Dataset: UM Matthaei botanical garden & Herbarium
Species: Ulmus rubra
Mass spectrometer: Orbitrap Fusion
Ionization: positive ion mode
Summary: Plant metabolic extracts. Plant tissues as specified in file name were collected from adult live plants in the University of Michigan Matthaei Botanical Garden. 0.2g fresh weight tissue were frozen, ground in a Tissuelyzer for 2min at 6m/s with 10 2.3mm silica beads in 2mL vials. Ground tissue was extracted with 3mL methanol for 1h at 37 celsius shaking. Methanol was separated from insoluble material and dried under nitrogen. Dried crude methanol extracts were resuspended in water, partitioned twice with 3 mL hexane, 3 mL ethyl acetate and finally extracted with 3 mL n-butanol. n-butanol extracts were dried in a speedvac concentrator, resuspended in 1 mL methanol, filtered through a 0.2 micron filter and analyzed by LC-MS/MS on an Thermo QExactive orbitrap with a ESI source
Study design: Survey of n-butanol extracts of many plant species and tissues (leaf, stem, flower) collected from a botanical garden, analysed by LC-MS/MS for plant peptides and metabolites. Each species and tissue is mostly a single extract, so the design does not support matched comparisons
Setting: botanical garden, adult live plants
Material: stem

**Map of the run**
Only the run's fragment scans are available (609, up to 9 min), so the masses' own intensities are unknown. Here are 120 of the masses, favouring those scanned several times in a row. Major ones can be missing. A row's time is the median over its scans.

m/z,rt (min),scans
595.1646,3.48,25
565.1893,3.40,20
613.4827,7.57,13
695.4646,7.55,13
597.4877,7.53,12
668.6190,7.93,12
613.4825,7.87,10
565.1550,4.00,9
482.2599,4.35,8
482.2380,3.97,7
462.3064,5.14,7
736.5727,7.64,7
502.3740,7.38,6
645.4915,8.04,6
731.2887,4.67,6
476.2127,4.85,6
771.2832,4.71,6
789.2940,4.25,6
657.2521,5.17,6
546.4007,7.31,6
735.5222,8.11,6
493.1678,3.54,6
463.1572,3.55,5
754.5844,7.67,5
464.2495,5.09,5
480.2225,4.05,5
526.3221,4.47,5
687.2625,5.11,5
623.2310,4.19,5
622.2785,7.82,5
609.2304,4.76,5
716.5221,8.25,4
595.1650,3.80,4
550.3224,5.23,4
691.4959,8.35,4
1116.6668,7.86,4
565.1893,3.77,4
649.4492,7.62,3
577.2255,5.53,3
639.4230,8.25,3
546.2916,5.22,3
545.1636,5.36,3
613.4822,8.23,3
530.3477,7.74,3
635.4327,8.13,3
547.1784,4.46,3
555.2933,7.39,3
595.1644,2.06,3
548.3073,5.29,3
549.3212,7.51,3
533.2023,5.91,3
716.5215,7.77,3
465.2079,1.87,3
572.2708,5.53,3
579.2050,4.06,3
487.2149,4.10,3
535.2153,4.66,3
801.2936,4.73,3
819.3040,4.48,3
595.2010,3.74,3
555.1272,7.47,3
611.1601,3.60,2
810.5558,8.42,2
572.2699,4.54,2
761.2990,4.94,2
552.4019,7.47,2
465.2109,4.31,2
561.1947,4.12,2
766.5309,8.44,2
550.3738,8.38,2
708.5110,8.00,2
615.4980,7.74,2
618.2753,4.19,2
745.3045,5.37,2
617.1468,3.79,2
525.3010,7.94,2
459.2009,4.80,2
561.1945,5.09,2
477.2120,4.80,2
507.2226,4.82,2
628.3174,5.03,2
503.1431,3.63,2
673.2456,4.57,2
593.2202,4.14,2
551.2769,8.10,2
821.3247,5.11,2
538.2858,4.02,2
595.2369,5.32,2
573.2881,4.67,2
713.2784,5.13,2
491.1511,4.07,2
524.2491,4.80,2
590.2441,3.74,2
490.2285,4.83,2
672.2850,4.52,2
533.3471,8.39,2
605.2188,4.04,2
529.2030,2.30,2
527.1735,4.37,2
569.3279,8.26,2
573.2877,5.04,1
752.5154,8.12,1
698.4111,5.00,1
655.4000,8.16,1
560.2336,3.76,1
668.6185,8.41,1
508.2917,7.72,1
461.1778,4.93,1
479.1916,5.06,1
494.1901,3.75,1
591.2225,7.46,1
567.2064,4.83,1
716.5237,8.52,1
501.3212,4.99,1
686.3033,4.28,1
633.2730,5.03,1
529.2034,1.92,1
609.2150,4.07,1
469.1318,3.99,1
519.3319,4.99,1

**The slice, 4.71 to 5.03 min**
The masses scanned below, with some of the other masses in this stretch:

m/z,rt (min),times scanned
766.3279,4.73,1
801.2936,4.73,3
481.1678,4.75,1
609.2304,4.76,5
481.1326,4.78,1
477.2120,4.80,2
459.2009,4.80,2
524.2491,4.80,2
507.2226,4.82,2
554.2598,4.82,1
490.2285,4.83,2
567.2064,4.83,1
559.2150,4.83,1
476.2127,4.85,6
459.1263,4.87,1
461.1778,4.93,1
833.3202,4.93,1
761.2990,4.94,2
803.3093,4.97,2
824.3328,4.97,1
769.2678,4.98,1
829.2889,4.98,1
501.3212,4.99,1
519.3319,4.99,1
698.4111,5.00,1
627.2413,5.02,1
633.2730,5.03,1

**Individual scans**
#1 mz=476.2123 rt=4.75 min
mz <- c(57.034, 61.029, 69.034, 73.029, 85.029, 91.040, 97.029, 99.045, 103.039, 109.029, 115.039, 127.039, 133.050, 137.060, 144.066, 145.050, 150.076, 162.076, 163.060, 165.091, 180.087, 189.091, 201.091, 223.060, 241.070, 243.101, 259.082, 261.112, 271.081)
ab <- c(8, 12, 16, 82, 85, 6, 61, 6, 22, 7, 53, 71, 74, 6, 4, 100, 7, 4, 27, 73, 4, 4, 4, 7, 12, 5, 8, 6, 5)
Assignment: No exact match. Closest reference: Phenylethyl primeveroside, OC1COC(OCC2OC(OCCc3ccccc3)C(O)C(O)C2O)C(O)C1O ([M+NH4]+ 434.2021), shifted by +42.0106 (+C2H2O). Formula C21H30O11, [M+NH4]+. The formula is firmer than the structure.

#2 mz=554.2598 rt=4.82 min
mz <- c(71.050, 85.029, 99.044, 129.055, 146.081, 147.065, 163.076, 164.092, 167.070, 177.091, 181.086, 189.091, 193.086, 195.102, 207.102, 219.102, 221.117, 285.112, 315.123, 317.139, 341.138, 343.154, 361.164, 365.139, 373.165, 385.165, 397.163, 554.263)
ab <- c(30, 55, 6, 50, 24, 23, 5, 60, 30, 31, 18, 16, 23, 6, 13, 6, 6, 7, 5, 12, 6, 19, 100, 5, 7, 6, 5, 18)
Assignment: The ion is C27H40NO11+. Estimated probability 1.00. Likely class: 2-arylbenzofuran flavonoids.

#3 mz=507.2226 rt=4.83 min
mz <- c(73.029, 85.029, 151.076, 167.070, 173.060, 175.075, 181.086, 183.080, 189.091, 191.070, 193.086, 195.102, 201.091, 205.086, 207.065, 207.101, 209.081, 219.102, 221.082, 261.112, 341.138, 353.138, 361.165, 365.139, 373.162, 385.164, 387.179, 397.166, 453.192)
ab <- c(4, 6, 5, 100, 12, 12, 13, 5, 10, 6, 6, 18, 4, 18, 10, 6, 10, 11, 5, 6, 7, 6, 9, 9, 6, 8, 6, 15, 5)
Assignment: Ion C26H35O10+, likely [M+H]+ of C26H34O10; structure open. Estimated probability 0.95.

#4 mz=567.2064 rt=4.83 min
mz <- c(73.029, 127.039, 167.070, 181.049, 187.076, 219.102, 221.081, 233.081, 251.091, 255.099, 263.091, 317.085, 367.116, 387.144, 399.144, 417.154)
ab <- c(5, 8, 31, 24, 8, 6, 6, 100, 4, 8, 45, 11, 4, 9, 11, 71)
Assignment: Ion C27H35O13+, likely [M+H]+ of C27H34O13; structure open. Estimated probability 0.95.

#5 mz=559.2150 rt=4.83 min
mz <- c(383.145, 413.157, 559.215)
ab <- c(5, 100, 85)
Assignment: The ion is C27H36NaO11+. Estimated probability 0.93.

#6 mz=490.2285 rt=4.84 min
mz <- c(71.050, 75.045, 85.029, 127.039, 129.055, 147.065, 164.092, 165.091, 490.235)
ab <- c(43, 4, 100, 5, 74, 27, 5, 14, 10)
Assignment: [M+NH4]+ of C22H32O11; a weak lead is Eugenol rutinoside, C=CCc1ccc(OC2OC(COC3OC(C)C(O)C(O)C3O)C(O)C(O)C2O)c(OC)c1 or something close to it. Estimated probability 0.52.
Ranked candidates for C22H32O11 [M+NH4]+: Eugenol rutinoside, C=CCc1ccc(OC2OC(COC3OC(C)C(O)C(O)C3O)C(O)C(O)C2O)c(OC)c1: 0.35 | none of these: 0.65

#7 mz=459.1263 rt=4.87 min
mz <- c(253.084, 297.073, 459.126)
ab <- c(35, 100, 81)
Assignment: The ion is C21H24NaO10+. Estimated probability 0.93.
Ranked candidates for C21H24O10 [M+Na]+: COc1cc(O)cc(OC)c1C(=O)c1cccc(OC2OC(CO)C(O)C(O)C2O)c1: 0.08 | COc1cc(OC2OC(CO)C(O)C(O)C2O)c2c(O)c3c(cc2c1)CC(C)OC3=O: 0.04 | none of these: 0.88

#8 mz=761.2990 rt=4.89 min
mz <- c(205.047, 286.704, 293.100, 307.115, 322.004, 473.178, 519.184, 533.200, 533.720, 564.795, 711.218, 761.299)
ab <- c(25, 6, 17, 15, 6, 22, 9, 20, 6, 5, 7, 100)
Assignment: Tentative composition C36H50NaO16+. Estimated probability 0.54.

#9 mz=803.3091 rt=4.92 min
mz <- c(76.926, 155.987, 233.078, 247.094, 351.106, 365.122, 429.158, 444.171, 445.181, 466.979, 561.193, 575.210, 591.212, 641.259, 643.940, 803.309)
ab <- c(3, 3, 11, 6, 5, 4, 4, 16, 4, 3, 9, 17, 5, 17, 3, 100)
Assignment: Ion C38H52NaO17+, likely [M+Na]+ of C38H52O17; structure open. Estimated probability 0.76.

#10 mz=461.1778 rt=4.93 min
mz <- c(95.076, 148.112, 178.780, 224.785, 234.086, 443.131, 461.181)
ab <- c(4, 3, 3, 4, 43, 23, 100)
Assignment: Tentative composition C24H29O9+. Possibly formed in the source.

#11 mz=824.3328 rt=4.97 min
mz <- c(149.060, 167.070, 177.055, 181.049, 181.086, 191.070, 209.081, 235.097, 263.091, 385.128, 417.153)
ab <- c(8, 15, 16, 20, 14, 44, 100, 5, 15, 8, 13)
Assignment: Ion C39H54NO18+, likely [M+NH4]+ of C39H50O18; structure open. Estimated probability 0.98. Likely class: Lignan glycosides.
Ranked candidates for C39H50O18 [M+NH4]+: COc1cc(C2OCC3C(c4cc(OC)c(OC(CO)C(O)c5cc(OC)c(OC6OC(CO)C(O)C(O)C6O)c(OC)c5)c(OC)c4)OCC23)cc(OC)c1O: 0.09 | COc1cc(C(O)C(CO)Oc2c(OC)cc(C3OCC4C(c5cc(OC)c(OC6OC(CO)C(O)C(O)C6O)c(OC)c5)OCC34)cc2OC)cc(OC)c1O: 0.07 | none of these: 0.84

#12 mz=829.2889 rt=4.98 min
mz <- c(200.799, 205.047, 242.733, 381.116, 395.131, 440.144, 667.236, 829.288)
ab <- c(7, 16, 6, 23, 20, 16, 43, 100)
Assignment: Comes out with scan 11, and together they fit one molecule, C39H50O18, as [M+NH4]+ there and [M+Na]+ here. So this ion is probably C39H50NaO18+.
Ranked candidates for C39H50O18 [M+Na]+: COc1cc(C2OCC3C(c4cc(OC)c(OC(CO)C(O)c5cc(OC)c(OC6OC(CO)C(O)C(O)C6O)c(OC)c5)c(OC)c4)OCC23)cc(OC)c1O: 0.29 | COc1cc(C(O)C(CO)Oc2c(OC)cc(C3OCC4C(c5cc(OC)c(OC6OC(CO)C(O)C(O)C6O)c(OC)c5)OCC34)cc2OC)cc(OC)c1O: 0.07 | COc1cc(C2OCC3C(c4cc(OC)c(OC(CO)C(O)c5ccc(OC)c(OC6OC(CO)C(O)C(O)C6O)c5OC)c(OC)c4)OCC23)cc(OC)c1O (in silico): 0.03 | none of these: 0.61

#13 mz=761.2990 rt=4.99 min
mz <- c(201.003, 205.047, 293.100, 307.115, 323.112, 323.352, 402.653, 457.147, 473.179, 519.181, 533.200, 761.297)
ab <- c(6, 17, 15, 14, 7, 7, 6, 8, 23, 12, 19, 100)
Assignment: Tentative composition C36H50NaO16+. Estimated probability 0.54.

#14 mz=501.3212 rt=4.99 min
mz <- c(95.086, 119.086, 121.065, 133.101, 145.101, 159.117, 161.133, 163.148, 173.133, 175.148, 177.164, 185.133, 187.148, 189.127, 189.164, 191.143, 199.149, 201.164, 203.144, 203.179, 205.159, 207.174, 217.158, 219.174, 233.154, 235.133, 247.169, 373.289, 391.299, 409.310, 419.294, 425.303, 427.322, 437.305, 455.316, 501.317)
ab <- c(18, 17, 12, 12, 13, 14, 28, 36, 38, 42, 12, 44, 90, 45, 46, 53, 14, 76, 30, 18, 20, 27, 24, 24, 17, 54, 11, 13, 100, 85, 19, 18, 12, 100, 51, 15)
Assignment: The ion is C30H45O6+. Estimated probability 1.00.

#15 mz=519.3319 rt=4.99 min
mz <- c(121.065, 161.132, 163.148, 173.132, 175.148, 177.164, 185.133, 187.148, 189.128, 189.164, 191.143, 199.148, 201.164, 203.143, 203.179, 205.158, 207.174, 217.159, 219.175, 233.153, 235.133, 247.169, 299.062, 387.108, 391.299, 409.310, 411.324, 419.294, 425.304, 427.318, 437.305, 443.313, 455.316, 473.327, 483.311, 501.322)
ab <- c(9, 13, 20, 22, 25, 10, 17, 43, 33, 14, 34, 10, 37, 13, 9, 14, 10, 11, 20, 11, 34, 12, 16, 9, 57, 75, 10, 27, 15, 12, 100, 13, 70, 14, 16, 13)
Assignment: [M+H]+ of C30H46O7; a weak lead is CC1(C)CCC2(C(=O)O)CCC3(C)C(=CCC4C5(C)CC(O)C(O)C(C)(C(=O)O)C5CCC43C)C2C1O or something close to it. Estimated probability 0.69. Likely class: Prenol lipids.

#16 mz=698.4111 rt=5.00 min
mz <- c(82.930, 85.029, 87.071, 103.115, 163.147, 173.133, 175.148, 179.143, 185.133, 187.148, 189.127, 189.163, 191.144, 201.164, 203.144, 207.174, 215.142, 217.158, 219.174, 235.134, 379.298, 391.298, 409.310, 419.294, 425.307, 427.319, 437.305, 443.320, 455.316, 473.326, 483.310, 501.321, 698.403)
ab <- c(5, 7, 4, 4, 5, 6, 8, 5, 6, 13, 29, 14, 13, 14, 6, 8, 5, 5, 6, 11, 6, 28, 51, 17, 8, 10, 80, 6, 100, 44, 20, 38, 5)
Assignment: [M+NH4]+ of C36H56O12; a weak lead is CC1(C)CCC2(C(=O)OC3OC(CO)C(O)C(O)C3O)CCC3(C)C(=CCC4C5(C)CC(O)C(O)C(C)(OC=O)C5CCC43C)C2C1O or something close to it. Estimated probability 0.52. Likely class: Prenol lipids.

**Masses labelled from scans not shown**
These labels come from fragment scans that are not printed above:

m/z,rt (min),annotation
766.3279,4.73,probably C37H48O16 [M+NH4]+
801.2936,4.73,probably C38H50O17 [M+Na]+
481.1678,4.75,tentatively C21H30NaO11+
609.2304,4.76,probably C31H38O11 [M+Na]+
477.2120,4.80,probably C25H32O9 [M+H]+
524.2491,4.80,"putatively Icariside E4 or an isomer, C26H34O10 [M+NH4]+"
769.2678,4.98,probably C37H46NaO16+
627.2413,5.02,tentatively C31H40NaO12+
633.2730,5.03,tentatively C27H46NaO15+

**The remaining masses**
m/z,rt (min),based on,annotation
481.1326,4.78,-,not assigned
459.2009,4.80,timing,probably [M+H-H2O]+ of the molecule that gives 477.2120 (C25H32O9)
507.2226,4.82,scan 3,probably C26H34O10 [M+H]+
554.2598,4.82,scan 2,C27H40NO11+
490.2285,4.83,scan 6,"tentatively Eugenol rutinoside or an isomer, C22H32O11 [M+NH4]+"
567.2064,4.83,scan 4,probably C27H34O13 [M+H]+
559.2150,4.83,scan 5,C27H36NaO11+
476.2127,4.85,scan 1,probably C21H30O11 [M+NH4]+
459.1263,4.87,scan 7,C21H24NaO10+
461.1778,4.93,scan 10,tentatively C24H29O9+
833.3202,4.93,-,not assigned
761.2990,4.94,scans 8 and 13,tentatively C36H50NaO16+
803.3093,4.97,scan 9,probably C38H52O17 [M+Na]+
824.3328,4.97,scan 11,probably C39H50O18 [M+NH4]+
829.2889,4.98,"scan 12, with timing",probably [M+Na]+ of the molecule that gives 824.3328 (C39H50O18)
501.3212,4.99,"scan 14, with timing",probably [M+H-H2O]+ of the molecule that gives 519.3319 (C30H46O7)
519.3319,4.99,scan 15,"tentatively CC1(C)CCC2(C(=O)O)CCC3(C)C(=CCC4C5(C)CC(O)C(O)C(C)(C(=O)O)C5CCC43C)C2C1O or an isomer, C30H46O7 [M+H]+"
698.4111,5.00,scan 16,"tentatively CC1(C)CCC2(C(=O)OC3OC(CO)C(O)C(O)C3O)CCC3(C)C(=CCC4C5(C)CC(O)C(O)C(C)(OC=O)C5CCC43C)C2C1O or an isomer, C36H56O12 [M+NH4]+"

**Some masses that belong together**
- At 4.80 min, 2 masses probably come from one molecule, C25H32O9: 477.2120 [M+H]+ and 459.2009 [M+H-H2O]+.
- At 4.97 min, 2 masses probably come from one molecule, C39H50O18: 824.3328 [M+NH4]+ and 829.2889 [M+Na]+.
- At 4.99 min, 2 masses probably come from one molecule, tentatively CC1(C)CCC2(C(=O)O)CCC3(C)C(=CCC4C5(C)CC(O)C(O)C(C)(C(=O)O)C5CCC43C)C2C1O or an isomer (C30H46O7): 519.3319 [M+H]+ and 501.3212 [M+H-H2O]+.